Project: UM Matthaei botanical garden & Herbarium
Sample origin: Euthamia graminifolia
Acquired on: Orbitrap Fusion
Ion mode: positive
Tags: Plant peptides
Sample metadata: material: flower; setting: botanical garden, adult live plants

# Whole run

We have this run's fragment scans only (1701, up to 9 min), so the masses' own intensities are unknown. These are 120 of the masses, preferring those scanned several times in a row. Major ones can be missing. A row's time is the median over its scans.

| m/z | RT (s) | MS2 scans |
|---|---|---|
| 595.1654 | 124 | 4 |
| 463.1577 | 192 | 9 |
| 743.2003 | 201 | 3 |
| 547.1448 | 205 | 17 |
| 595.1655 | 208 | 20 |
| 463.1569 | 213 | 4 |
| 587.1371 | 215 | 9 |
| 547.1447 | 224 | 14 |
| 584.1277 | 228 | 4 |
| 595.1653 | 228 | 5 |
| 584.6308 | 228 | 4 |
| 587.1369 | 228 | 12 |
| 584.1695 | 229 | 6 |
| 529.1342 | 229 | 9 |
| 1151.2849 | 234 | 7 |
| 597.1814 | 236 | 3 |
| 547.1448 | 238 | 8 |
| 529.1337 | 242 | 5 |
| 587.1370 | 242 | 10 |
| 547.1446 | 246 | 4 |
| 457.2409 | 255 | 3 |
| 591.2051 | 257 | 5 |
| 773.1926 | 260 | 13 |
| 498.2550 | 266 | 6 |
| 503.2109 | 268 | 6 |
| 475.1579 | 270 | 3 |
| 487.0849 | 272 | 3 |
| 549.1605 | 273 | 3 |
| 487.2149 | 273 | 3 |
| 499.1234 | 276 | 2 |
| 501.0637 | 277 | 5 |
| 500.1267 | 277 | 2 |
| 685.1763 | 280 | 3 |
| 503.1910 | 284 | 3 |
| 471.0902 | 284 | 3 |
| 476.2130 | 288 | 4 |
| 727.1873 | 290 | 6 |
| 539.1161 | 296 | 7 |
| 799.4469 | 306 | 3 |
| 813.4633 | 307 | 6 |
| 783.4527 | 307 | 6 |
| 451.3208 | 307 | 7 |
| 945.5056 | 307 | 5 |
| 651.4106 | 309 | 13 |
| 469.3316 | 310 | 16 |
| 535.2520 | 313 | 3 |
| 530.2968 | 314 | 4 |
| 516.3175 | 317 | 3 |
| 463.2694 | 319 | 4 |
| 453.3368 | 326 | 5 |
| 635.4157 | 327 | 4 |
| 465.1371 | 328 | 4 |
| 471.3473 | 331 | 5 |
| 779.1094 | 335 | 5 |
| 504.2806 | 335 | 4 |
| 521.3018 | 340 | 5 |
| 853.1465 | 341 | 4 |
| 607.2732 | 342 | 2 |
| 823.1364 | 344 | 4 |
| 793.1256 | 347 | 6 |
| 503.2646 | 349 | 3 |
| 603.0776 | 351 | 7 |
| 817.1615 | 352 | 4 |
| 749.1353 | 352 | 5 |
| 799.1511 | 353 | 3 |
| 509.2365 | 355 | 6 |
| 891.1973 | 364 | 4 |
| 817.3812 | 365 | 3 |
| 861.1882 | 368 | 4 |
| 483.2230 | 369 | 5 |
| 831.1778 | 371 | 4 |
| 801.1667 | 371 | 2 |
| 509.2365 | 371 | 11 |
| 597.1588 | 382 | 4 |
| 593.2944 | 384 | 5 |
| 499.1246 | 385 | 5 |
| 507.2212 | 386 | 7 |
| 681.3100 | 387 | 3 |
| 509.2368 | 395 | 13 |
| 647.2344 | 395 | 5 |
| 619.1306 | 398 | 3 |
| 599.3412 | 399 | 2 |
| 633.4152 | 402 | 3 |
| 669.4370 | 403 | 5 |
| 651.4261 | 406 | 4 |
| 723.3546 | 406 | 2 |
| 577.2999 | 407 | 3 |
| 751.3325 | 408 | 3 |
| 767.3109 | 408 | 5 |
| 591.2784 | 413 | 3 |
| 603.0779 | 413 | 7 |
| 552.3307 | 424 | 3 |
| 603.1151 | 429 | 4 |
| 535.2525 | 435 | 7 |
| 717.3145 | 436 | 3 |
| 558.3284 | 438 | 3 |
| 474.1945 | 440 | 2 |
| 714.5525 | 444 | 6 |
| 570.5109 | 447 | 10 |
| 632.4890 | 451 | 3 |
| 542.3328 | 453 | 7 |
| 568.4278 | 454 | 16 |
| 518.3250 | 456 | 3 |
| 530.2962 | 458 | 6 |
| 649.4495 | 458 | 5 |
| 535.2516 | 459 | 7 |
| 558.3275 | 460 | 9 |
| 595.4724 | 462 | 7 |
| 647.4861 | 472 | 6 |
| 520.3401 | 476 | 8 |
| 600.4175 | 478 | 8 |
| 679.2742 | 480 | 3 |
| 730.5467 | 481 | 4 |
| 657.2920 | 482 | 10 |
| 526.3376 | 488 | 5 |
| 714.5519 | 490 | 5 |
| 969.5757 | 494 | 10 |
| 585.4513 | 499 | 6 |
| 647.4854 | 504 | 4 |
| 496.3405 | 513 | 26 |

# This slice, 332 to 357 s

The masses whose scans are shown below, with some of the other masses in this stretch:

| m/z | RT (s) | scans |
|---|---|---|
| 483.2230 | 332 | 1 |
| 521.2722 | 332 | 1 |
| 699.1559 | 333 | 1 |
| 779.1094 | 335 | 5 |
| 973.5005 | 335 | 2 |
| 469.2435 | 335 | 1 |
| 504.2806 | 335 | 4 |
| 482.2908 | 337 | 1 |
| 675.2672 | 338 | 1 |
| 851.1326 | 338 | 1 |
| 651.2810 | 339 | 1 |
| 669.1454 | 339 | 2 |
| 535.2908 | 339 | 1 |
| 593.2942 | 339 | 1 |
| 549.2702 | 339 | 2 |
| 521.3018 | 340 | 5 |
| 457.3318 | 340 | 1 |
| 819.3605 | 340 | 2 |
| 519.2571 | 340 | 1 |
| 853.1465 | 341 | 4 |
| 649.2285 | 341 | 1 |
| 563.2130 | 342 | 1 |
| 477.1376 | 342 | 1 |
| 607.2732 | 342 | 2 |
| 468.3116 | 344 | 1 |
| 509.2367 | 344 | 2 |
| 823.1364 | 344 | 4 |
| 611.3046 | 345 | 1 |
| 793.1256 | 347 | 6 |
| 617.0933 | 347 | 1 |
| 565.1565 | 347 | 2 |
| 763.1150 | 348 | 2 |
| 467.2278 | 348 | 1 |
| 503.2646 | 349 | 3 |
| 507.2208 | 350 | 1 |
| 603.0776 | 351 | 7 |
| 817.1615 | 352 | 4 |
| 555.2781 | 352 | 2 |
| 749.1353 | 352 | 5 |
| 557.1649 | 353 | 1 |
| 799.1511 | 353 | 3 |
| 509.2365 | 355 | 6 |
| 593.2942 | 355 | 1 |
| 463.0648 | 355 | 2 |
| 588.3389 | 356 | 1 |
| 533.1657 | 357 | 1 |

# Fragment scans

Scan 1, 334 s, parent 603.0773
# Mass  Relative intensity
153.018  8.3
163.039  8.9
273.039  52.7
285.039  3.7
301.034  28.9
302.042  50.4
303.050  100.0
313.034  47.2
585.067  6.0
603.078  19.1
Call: Ion formula C30H19O14+; adduct and structure open. Confidence 0.99. Likely class: Flavonoids.
Annotated peaks:
603.078 C30H19O14+ (precursor)
585.067 C30H17O13+ (H2O lost)
313.034 C16H9O7+
303.050 C15H11O7+
302.042 C15H10O7+•
301.034 C15H9O7+
273.039 C14H9O6+
163.039 C9H7O3+
153.018 C7H5O4+

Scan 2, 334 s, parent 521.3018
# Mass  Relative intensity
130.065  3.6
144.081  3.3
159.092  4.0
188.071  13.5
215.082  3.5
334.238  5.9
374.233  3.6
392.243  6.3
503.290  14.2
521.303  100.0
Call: Likely formula C31H40N2O5 ([M+H]+, ion C31H41N2O5+). Confidence 0.82.
Annotated peaks:
521.303 C31H41N2O5+ (precursor)
503.290 C31H39N2O4+ (H2O lost)
392.243 C22H34NO5+ (C9H7N lost)
374.233 C22H32NO4+ (C9H9NO lost)
334.238 C20H32NO3+ (C11H9NO2 lost)
215.082 C12H11N2O2+
188.071 C11H10NO2+
159.092 C10H11N2+
144.081 C10H10N+
130.065 C9H8N+

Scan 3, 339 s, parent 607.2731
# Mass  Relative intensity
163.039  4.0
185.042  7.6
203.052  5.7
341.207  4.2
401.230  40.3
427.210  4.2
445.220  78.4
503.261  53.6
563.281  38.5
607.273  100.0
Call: Likely formula C29H44O12 ([M+Na]+, ion C29H44NaO12+). Confidence 0.89. Likely class: Prenol lipids.
Annotated peaks:
607.273 C29H44NaO12+ (precursor)
563.281 C28H44NaO10+ (CO2 lost)
503.261 C26H40NaO8+ (C3H4O4 lost)
445.220 C23H34NaO7+ (C6H10O5 lost)
427.210 C23H32NaO6+ (C6H12O6 lost)
401.230 C22H34NaO5+
203.052 C6H12NaO6+
185.042 C6H10NaO5+
163.039 C9H7O3+

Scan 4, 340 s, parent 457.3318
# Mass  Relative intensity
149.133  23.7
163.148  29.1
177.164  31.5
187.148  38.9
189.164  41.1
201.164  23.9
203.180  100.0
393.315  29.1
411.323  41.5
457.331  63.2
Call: Ion formula C29H45O4+; adduct and structure open. Confidence 1.00. Likely class: Prenol lipids.
Annotated peaks:
457.331 C29H45O4+ (precursor)
393.315 C28H41O+ (CH2O2 + H2O lost)
203.180 C15H23+
201.164 C15H21+
189.164 C14H21+
187.148 C14H19+
177.164 C13H21+
163.148 C12H19+
149.133 C11H17+

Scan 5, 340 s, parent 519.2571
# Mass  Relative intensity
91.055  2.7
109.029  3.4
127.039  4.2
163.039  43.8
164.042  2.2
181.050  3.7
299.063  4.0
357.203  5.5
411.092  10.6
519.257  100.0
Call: Likely formula C26H40O9 ([M+Na]+, ion C26H40NaO9+). Confidence 0.84.
Annotated peaks:
519.257 C26H40NaO9+ (precursor)
357.203 C20H30NaO4+ (C6H10O5 lost)
181.050 C9H9O4+
163.039 C9H7O3+
127.039 C6H7O3+
109.029 C6H5O2+
91.055 C7H7+

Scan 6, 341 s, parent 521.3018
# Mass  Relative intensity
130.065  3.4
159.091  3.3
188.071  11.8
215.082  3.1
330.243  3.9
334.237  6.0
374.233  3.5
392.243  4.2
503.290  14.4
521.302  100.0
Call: Likely formula C31H40N2O5 ([M+H]+, ion C31H41N2O5+). Confidence 0.82.
Annotated peaks:
521.302 C31H41N2O5+ (precursor)
503.290 C31H39N2O4+ (H2O lost)
392.243 C22H34NO5+ (C9H7N lost)
374.233 C22H32NO4+ (C9H9NO lost)
334.237 C20H32NO3+ (C11H9NO2 lost)
330.243 C21H32NO2+ (C10H9NO3 lost)
215.082 C12H11N2O2+
188.071 C11H10NO2+
159.091 C10H11N2+
130.065 C9H8N+

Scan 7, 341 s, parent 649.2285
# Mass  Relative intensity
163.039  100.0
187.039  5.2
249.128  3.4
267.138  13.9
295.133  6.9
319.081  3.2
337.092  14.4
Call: Ranked ion formulas (unconfirmed): C35H37O12+, score 0.89. The first would be C35H36O12 as [M+H]+. Under C35H37O12+: fragments: 337.092 C16H17O8+, 295.133 C19H19O3+, 267.138 C18H19O2+, 187.039 C11H7O3+, 163.039 C9H7O3+. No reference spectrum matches.

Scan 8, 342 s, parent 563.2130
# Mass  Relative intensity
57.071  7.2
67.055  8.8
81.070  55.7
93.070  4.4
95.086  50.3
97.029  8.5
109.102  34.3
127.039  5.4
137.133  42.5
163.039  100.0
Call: Ion formula probably C28H35O12+. Confidence 0.69.
Annotated peaks:
163.039 C9H7O3+
137.133 C10H17+
127.039 C6H7O3+
109.102 C8H13+
97.029 C5H5O2+
95.086 C7H11+
93.070 C7H9+
81.070 C6H9+
67.055 C5H7+
57.071 C4H9+

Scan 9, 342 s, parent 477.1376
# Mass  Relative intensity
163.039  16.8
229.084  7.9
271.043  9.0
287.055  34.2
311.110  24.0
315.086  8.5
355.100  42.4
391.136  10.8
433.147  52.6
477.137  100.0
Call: Likely formula C21H26O11 ([M+Na]+, ion C21H26NaO11+). Confidence 0.94.
Candidates for C21H26O11 [M+Na]+, with the chance of each:
0.15 CC(=CCOC(=O)c1ccccc1)COC1OC(COC(=O)CC(=O)O)C(O)C(O)C1O (in silico)
0.85 something else
Annotated peaks:
477.137 C21H26NaO11+ (precursor)
433.147 C20H26NaO9+ (CO2 lost)
391.136 C18H24NaO8+ (C3H2O3 lost)
355.100 C14H20NaO9+ (C7H6O2 lost)
315.086 C17H15O6+
311.110 C13H20NaO7+ (C8H6O4 lost)
287.055 C15H11O6+
271.043 C9H12NaO8+
229.084 C12H14NaO3+
163.039 C9H7O3+

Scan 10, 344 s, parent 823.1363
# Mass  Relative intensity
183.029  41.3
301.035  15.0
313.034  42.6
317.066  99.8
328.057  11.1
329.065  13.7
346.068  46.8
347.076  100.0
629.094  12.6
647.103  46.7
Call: Losses from the precursor: C6H8O6 to 647.103. No confident formula. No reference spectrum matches.

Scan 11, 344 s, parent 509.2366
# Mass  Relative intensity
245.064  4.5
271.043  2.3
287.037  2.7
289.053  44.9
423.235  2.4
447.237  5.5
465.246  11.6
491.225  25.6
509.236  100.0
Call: Likely formula C24H38O10 ([M+Na]+, ion C24H38NaO10+). Confidence 0.99.
Annotated peaks:
509.236 C24H38NaO10+ (precursor)
491.225 C24H36NaO9+ (H2O lost)
465.246 C23H38NaO8+ (CO2 lost)
447.237 C23H36NaO7+ (CH2O3 lost)
423.235 C21H36NaO7+ (C3H2O3 lost)
289.053 C9H14NaO9+
287.037 C9H12NaO9+
271.043 C9H12NaO8+
245.064 C8H14NaO7+

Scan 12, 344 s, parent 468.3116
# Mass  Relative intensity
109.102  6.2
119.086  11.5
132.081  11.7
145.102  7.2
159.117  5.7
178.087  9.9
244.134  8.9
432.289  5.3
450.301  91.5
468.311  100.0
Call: Ion formula C29H42NO4+; adduct and structure open. Confidence 0.99.
Annotated peaks:
468.311 C29H42NO4+ (precursor)
450.301 C29H40NO3+ (H2O lost)
432.289 C29H38NO2+ (2 H2O lost)
244.134 C15H18NO2+
178.087 C10H12NO2+
159.117 C12H15+
145.102 C11H13+
132.081 C9H10N+
119.086 C9H11+
109.102 C8H13+

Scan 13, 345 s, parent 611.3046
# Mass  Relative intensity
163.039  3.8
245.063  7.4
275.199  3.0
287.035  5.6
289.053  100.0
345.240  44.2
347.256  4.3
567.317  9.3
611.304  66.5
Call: Likely formula C29H48O12 ([M+Na]+, ion C29H48NaO12+). Confidence 0.97. Likely class: Prenol lipids.
Annotated peaks:
611.304 C29H48NaO12+ (precursor)
567.317 C28H48NaO10+ (CO2 lost)
347.256 C20H36NaO3+
345.240 C20H34NaO3+
289.053 C9H14NaO9+
245.063 C8H14NaO7+

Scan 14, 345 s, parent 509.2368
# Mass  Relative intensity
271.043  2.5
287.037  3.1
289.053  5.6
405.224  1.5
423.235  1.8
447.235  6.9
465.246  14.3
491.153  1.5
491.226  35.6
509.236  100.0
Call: Likely formula C24H38O10 ([M+Na]+, ion C24H38NaO10+). Confidence 0.98.
Annotated peaks:
509.236 C24H38NaO10+ (precursor)
491.226 C24H36NaO9+ (H2O lost)
465.246 C23H38NaO8+ (CO2 lost)
447.235 C23H36NaO7+ (CH2O3 lost)
423.235 C21H36NaO7+ (C3H2O3 lost)
405.224 C21H34NaO6+ (C3H4O4 lost)
289.053 C9H14NaO9+
287.037 C9H12NaO9+
271.043 C9H12NaO8+

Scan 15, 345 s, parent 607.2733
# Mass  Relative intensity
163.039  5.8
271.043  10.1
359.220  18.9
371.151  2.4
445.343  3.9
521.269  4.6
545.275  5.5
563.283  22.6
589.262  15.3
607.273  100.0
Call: Likely formula C29H44O12 ([M+Na]+, ion C29H44NaO12+). Confidence 0.98.
Annotated peaks:
607.273 C29H44NaO12+ (precursor)
589.262 C29H42NaO11+ (H2O lost)
563.283 C28H44NaO10+ (CO2 lost)
545.275 C28H42NaO9+ (CH2O3 lost)
359.220 C20H32NaO4+
271.043 C9H12NaO8+
163.039 C9H7O3+

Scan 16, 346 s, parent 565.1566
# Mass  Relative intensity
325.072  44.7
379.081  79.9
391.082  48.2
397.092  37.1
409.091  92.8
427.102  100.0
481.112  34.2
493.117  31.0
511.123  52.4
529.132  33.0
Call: Level 3: C26H28O14 | [M+H]+ | Isoschaftoside or isomer | o1c(-c2ccc(O)cc2)cc(=O)c2c(O)c(C3OCC(O)C(O)C3O)c(O)c(C3OC(CO)C(O)C(O)C3O)c12 The spectrum does not separate it from Schaftoside (O=c1cc(-c2ccc(O)cc2)oc2c(C3OCC(O)C(O)C3O)c(O)c(C3OC(CO)C(O)C(O)C3O)c(O)c12). (Flavonoids).
Annotated peaks:
511.123 C26H23O11+ (3 H2O lost)
481.112 C25H21O10+
427.102 C22H19O9+ (C4H10O5 lost)
397.092 C21H17O8+ (C5H12O6 lost)
325.072 C18H13O6+

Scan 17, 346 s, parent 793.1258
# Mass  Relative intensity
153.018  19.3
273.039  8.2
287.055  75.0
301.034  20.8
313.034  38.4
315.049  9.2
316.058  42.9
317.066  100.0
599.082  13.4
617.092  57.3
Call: Losses from the precursor: C6H8O6 to 617.092. No confident formula. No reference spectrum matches.

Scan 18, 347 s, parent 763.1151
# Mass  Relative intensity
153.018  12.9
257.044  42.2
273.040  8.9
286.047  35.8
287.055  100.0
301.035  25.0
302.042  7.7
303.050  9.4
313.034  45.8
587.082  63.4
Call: Likely formula C36H26O19 ([M+H]+, ion C36H27O19+). Confidence 0.89. Likely class: Flavonoids.
Annotated peaks:
587.082 C30H19O13+ (C6H8O6 lost)
313.034 C16H9O7+
303.050 C15H11O7+
301.035 C15H9O7+
287.055 C15H11O6+
286.047 C15H10O6+•
273.040 C14H9O6+
257.044 C14H9O5+
153.018 C7H5O4+

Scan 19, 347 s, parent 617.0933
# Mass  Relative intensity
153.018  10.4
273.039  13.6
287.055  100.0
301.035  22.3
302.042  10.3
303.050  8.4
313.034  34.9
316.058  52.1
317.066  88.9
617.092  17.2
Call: Ion formula probably C31H21O14+. Confidence 0.87. Likely class: Flavonoids.
Annotated peaks:
617.092 C31H21O14+ (precursor)
317.066 C16H13O7+
316.058 C16H12O7+•
313.034 C16H9O7+
303.050 C15H11O7+
302.042 C15H10O7+•
301.035 C15H9O7+
287.055 C15H11O6+
273.039 C14H9O6+
153.018 C7H5O4+

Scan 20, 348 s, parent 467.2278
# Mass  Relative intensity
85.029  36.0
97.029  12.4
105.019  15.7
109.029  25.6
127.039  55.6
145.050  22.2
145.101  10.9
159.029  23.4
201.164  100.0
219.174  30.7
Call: Ion formula C24H35O9+; adduct and structure open. This scan alone may not settle the call. Confidence 0.96.
Annotated peaks:
219.174 C15H23O+
201.164 C15H21+
159.029 C6H7O5+
145.101 C11H13+
145.050 C6H9O4+
127.039 C6H7O3+
109.029 C6H5O2+
105.019 C3H5O4+
97.029 C5H5O2+
85.029 C4H5O2+

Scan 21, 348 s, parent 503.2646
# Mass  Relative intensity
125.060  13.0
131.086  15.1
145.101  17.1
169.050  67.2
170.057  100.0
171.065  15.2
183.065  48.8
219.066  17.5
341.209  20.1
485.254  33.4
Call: Ion formula C28H39O8+; adduct and structure open. Confidence 0.98.
Annotated peaks:
485.254 C28H37O7+ (H2O lost)
219.066 C12H11O4+
183.065 C9H11O4+
171.065 C8H11O4+
170.057 C8H10O4+•
169.050 C8H9O4+
145.101 C11H13+
131.086 C10H11+
125.060 C7H9O2+

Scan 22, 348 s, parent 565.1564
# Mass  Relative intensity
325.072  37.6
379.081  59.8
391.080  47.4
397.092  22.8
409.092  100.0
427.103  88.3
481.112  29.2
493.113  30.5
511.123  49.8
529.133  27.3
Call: C26H28O14, seen as [M+H]+. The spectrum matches Isoschaftoside, O=c1cc(-c2ccc(O)cc2)oc2c(C3OC(CO)C(O)C(O)C3O)c(O)c(C3OCC(O)C(O)C3O)c(O)c12 (MSI level 2). Could also be Schaftoside (O=c1cc(-c2ccc(O)cc2)oc2c(C3OCC(O)C(O)C3O)c(O)c(C3OC(CO)C(O)C(O)C3O)c(O)c12). Compound class: Phenylpropanoids and polyketides > Flavonoids.
Annotated peaks:
511.123 C26H23O11+ (3 H2O lost)
493.113 C26H21O10+
481.112 C25H21O10+
427.103 C22H19O9+ (C4H10O5 lost)
397.092 C21H17O8+ (C5H12O6 lost)
325.072 C18H13O6+

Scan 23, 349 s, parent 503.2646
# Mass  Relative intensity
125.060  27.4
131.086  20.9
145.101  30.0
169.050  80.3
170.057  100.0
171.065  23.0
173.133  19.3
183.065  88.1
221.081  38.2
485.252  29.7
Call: Ion formula C28H39O8+; adduct and structure open. Confidence 0.98.
Annotated peaks:
221.081 C12H13O4+
183.065 C9H11O4+
173.133 C13H17+
171.065 C8H11O4+
170.057 C8H10O4+•
169.050 C8H9O4+
145.101 C11H13+
131.086 C10H11+
125.060 C7H9O2+

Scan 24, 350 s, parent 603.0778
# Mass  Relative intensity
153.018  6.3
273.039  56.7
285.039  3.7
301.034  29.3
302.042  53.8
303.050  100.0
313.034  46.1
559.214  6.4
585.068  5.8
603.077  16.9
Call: Ion formula C30H19O14+; adduct and structure open. Confidence 0.99. Likely class: Flavonoids.
Annotated peaks:
603.077 C30H19O14+ (precursor)
585.068 C30H17O13+ (H2O lost)
313.034 C16H9O7+
303.050 C15H11O7+
302.042 C15H10O7+•
301.034 C15H9O7+
273.039 C14H9O6+
153.018 C7H5O4+

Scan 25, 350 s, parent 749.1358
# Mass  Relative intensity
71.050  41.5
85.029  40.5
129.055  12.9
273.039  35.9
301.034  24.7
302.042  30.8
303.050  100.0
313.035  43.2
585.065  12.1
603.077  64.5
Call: Likely formula C36H28O18 ([M+H]+, ion C36H29O18+). Confidence 0.99. Likely class: Flavonoids.
Annotated peaks:
603.077 C30H19O14+ (C6H10O4 lost)
585.065 C30H17O13+ (C6H12O5 lost)
313.035 C16H9O7+
303.050 C15H11O7+
302.042 C15H10O7+•
301.034 C15H9O7+
273.039 C14H9O6+
129.055 C6H9O3+
85.029 C4H5O2+
71.050 C4H7O+

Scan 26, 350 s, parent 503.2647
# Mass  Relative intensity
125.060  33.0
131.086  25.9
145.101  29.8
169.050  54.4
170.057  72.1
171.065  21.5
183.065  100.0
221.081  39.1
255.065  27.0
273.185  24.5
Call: Ion formula C28H39O8+; adduct and structure open. Confidence 0.98.
Annotated peaks:
273.185 C18H25O2+
255.065 C15H11O4+
221.081 C12H13O4+
183.065 C9H11O4+
171.065 C8H11O4+
170.057 C8H10O4+•
169.050 C8H9O4+
145.101 C11H13+
131.086 C10H11+
125.060 C7H9O2+

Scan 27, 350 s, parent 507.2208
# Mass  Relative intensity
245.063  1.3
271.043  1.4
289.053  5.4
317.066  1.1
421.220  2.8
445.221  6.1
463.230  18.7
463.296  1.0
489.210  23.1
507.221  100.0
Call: Likely formula C24H36O10 ([M+Na]+, ion C24H36NaO10+). Confidence 0.76.
Annotated peaks:
507.221 C24H36NaO10+ (precursor)
489.210 C24H34NaO9+ (H2O lost)
463.230 C23H36NaO8+ (CO2 lost)
445.221 C23H34NaO7+ (CH2O3 lost)
421.220 C21H34NaO7+ (C3H2O3 lost)
289.053 C9H14NaO9+
271.043 C9H12NaO8+
245.063 C8H14NaO7+

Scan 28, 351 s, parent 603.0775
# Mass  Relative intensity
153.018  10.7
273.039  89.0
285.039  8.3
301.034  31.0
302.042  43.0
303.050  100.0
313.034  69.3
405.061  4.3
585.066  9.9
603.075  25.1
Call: Ion formula C30H19O14+; adduct and structure open. Confidence 0.99. Likely class: Flavonoids.
Annotated peaks:
603.075 C30H19O14+ (precursor)
585.066 C30H17O13+ (H2O lost)
405.061 C22H13O8+ (C8H6O6 lost)
313.034 C16H9O7+
303.050 C15H11O7+
302.042 C15H10O7+•
301.034 C15H9O7+
285.039 C15H9O6+
273.039 C14H9O6+
153.018 C7H5O4+

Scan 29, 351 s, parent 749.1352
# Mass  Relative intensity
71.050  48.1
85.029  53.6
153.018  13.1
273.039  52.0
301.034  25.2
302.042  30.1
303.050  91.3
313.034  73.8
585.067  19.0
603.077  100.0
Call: Likely formula C36H28O18 ([M+H]+, ion C36H29O18+). Confidence 0.99. Likely class: Flavonoids.
Annotated peaks:
603.077 C30H19O14+ (C6H10O4 lost)
585.067 C30H17O13+ (C6H12O5 lost)
313.034 C16H9O7+
303.050 C15H11O7+
302.042 C15H10O7+•
301.034 C15H9O7+
273.039 C14H9O6+
153.018 C7H5O4+
85.029 C4H5O2+
71.050 C4H7O+

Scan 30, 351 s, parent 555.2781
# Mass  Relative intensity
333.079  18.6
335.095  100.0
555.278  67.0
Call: Ion formula C26H44NaO11+; adduct and structure open. Confidence 0.91.
Annotated peaks:
555.278 C26H44NaO11+ (precursor)
335.095 C11H20NaO10+
333.079 C11H18NaO10+

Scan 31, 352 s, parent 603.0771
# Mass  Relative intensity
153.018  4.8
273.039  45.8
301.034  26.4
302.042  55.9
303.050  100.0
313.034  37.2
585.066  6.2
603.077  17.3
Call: Ion formula C30H19O14+; adduct and structure open. Confidence 0.99. Likely class: Flavonoids.
Annotated peaks:
603.077 C30H19O14+ (precursor)
585.066 C30H17O13+ (H2O lost)
313.034 C16H9O7+
303.050 C15H11O7+
302.042 C15H10O7+•
301.034 C15H9O7+
273.039 C14H9O6+
153.018 C7H5O4+

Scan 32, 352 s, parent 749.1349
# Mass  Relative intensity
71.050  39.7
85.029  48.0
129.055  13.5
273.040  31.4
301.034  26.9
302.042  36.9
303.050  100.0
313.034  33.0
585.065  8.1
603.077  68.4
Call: Likely formula C36H28O18 ([M+H]+, ion C36H29O18+). Confidence 0.99. Likely class: Flavonoids.
Annotated peaks:
603.077 C30H19O14+ (C6H10O4 lost)
585.065 C30H17O13+ (C6H12O5 lost)
313.034 C16H9O7+
303.050 C15H11O7+
302.042 C15H10O7+•
301.034 C15H9O7+
273.040 C14H9O6+
129.055 C6H9O3+
85.029 C4H5O2+
71.050 C4H7O+

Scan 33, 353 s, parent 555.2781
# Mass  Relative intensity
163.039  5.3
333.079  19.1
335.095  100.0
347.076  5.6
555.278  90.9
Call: Likely formula C26H44O11 ([M+Na]+, ion C26H44NaO11+). Confidence 0.85.
Annotated peaks:
555.278 C26H44NaO11+ (precursor)
335.095 C11H20NaO10+
333.079 C11H18NaO10+
163.039 C9H7O3+

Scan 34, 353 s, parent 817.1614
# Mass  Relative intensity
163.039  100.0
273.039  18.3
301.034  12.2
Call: Likely formula C40H32O19 ([M+H]+, ion C40H33O19+). Confidence 0.80.
Candidates for C40H32O19 [M+H]+, with the chance of each:
0.06 O=C(C=Cc1ccc(O)c(O)c1)OC1CC(O)(C(=O)O)CC(O)C1OC(=O)C=Cc1ccc2c(c1)OC1(O)C(=O)c3c(O)cc(O)cc3OC1(c1ccc(O)c(O)c1)O2
0.05 O=C(C=Cc1ccc2c(c1)OC1(O)C(=O)c3c(O)cc(O)cc3OC1(c1ccc(O)c(O)c1)O2)OC1CC(O)(C(=O)O)CC(O)C1OC(=O)C=Cc1ccc(O)c(O)c1
0.04 O=C(C=Cc1ccc(O)c(O)c1)OC1CC(OC(=O)C=Cc2ccc3c(c2)OC2(c4ccc(O)c(O)c4)Oc4cc(O)cc(O)c4C(=O)C2(O)O3)(C(=O)O)CC(O)C1O
0.04 O=C(C=Cc1ccc(O)c(O)c1)OC1CC(O)(C(=O)O)CC(O)C1OC(=O)C=Cc1ccc2c(c1)OC1(c3ccc(O)c(O)c3)Oc3cc(O)cc(O)c3C(=O)C1(O)O2
0.03 O=C(C=Cc1ccc(O)c(O)c1)OC1CC(OC(=O)C=Cc2ccc3c(c2)OC2(O)C(=O)c4c(O)cc(O)cc4OC2(c2ccc(O)c(O)c2)O3)(C(=O)O)CC(O)C1O
0.78 something else
Annotated peaks:
301.034 C15H9O7+
273.039 C14H9O6+
163.039 C9H7O3+

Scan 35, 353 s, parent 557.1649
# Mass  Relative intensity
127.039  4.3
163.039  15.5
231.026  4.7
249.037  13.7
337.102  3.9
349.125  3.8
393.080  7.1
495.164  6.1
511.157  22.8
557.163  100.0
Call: Ranked ion formulas (unconfirmed): C26H30NaO12+, score 0.11. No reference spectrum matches.

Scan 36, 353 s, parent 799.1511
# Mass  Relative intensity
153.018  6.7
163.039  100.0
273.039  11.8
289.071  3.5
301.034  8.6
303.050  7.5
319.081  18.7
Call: Ion formula probably C40H31O18+. Confidence 0.57.
Annotated peaks:
319.081 C16H15O7+
303.050 C15H11O7+
301.034 C15H9O7+
273.039 C14H9O6+
163.039 C9H7O3+
153.018 C7H5O4+

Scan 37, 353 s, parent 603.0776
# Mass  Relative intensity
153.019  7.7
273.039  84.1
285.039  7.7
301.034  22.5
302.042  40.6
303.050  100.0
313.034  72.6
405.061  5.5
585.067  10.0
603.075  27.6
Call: Ion formula C30H19O14+; adduct and structure open. Confidence 0.99. Likely class: Flavonoids.
Annotated peaks:
603.075 C30H19O14+ (precursor)
585.067 C30H17O13+ (H2O lost)
405.061 C22H13O8+ (C8H6O6 lost)
313.034 C16H9O7+
303.050 C15H11O7+
302.042 C15H10O7+•
301.034 C15H9O7+
285.039 C15H9O6+
273.039 C14H9O6+
153.019 C7H5O4+

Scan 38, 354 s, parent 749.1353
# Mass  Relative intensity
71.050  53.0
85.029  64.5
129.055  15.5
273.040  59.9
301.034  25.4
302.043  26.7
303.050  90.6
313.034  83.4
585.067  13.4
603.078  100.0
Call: Likely formula C36H28O18 ([M+H]+, ion C36H29O18+). Confidence 0.99. Likely class: Flavonoids.
Annotated peaks:
603.078 C30H19O14+ (C6H10O4 lost)
585.067 C30H17O13+ (C6H12O5 lost)
313.034 C16H9O7+
303.050 C15H11O7+
302.043 C15H10O7+•
301.034 C15H9O7+
273.040 C14H9O6+
129.055 C6H9O3+
85.029 C4H5O2+
71.050 C4H7O+

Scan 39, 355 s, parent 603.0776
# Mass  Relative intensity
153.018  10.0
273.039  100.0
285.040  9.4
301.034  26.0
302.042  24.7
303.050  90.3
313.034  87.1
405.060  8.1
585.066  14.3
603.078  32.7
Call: Ion formula C30H19O14+; adduct and structure open. Confidence 0.99. Likely class: Flavonoids.
Annotated peaks:
603.078 C30H19O14+ (precursor)
585.066 C30H17O13+ (H2O lost)
405.060 C22H13O8+ (C8H6O6 lost)
313.034 C16H9O7+
303.050 C15H11O7+
302.042 C15H10O7+•
301.034 C15H9O7+
285.040 C15H9O6+
273.039 C14H9O6+
153.018 C7H5O4+

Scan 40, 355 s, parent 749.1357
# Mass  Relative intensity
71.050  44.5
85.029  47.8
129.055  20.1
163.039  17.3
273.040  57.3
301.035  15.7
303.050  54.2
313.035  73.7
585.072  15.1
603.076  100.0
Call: Likely formula C36H28O18 ([M+H]+, ion C36H29O18+). Confidence 0.99. Likely class: Flavonoids.
Annotated peaks:
603.076 C30H19O14+ (C6H10O4 lost)
585.072 C23H21O18+ (C13H8 lost)
313.035 C16H9O7+
303.050 C15H11O7+
301.035 C15H9O7+
273.040 C14H9O6+
163.039 C9H7O3+
129.055 C6H9O3+
85.029 C4H5O2+
71.050 C4H7O+

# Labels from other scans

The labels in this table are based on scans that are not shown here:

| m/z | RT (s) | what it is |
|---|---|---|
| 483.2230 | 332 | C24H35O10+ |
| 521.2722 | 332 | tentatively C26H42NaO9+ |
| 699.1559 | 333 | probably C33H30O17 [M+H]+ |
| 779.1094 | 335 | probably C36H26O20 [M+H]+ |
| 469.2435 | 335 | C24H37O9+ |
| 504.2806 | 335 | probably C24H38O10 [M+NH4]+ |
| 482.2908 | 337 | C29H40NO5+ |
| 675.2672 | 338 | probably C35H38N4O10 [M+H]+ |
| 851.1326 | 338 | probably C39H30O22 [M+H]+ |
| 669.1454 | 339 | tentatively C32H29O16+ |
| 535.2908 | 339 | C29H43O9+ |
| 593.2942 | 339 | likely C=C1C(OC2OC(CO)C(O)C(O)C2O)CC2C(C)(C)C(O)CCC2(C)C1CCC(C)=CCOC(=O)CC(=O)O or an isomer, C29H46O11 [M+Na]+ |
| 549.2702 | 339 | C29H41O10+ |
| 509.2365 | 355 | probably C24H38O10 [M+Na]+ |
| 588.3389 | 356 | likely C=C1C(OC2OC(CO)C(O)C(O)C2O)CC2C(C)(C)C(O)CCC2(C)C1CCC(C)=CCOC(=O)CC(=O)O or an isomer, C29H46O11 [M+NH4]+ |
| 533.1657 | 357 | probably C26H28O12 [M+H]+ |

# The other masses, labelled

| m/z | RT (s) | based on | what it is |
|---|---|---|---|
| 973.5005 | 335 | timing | probably [2M+H]+ of the molecule that gives 504.2806 (C24H38O10) |
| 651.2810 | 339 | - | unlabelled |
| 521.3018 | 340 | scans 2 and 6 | probably C31H40N2O5 [M+H]+ |
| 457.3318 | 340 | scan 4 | C29H45O4+ |
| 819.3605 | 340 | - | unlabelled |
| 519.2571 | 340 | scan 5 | probably C26H40O9 [M+Na]+ |
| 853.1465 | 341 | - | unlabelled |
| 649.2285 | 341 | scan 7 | unlabelled |
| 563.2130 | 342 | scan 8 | tentatively C28H35O12+ |
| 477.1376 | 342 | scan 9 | probably C21H26O11 [M+Na]+ |
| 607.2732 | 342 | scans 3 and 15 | probably C29H44O12 [M+Na]+ |
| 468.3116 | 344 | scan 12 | C29H42NO4+ |
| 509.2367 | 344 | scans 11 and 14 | probably C24H38O10 [M+Na]+ |
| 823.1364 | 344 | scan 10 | unlabelled |
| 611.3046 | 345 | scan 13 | probably C29H48O12 [M+Na]+ |
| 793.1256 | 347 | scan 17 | unlabelled |
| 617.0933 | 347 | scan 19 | tentatively C31H21O14+ |
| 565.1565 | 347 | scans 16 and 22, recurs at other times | putatively Isoschaftoside or an isomer, C26H28O14 [M+H]+ (perhaps background, or a peak's tail) |
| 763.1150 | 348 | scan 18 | probably C36H26O19 [M+H]+ |
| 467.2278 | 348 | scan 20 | probably C24H35O9+ |
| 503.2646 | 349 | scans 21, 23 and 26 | C28H39O8+ |
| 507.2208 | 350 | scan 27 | probably C24H36O10 [M+Na]+ |
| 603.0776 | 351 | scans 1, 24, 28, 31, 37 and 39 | C30H19O14+ |
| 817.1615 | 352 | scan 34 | probably C40H32O19 [M+H]+ |
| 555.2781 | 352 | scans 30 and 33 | probably C26H44O11 [M+Na]+ |
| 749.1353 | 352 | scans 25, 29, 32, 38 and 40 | probably C36H28O18 [M+H]+ |
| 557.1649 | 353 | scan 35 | unlabelled |
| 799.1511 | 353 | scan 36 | tentatively C40H31O18+ |
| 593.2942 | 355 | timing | probably [M+Na]+ of the molecule that gives 588.3389 (C29H46O11) |
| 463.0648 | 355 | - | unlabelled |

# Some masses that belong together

- At 335 s, 2 masses probably come from one molecule, C24H38O10: 504.2806 [M+NH4]+ and 973.5005 [2M+H]+.
- At 356 s, 2 masses probably come from one molecule, likely C=C1C(OC2OC(CO)C(O)C(O)C2O)CC2C(C)(C)C(O)CCC2(C)C1CCC(C)=CCOC(=O)CC(=O)O or an isomer (C29H46O11): 588.3389 [M+NH4]+ and 593.2942 [M+Na]+.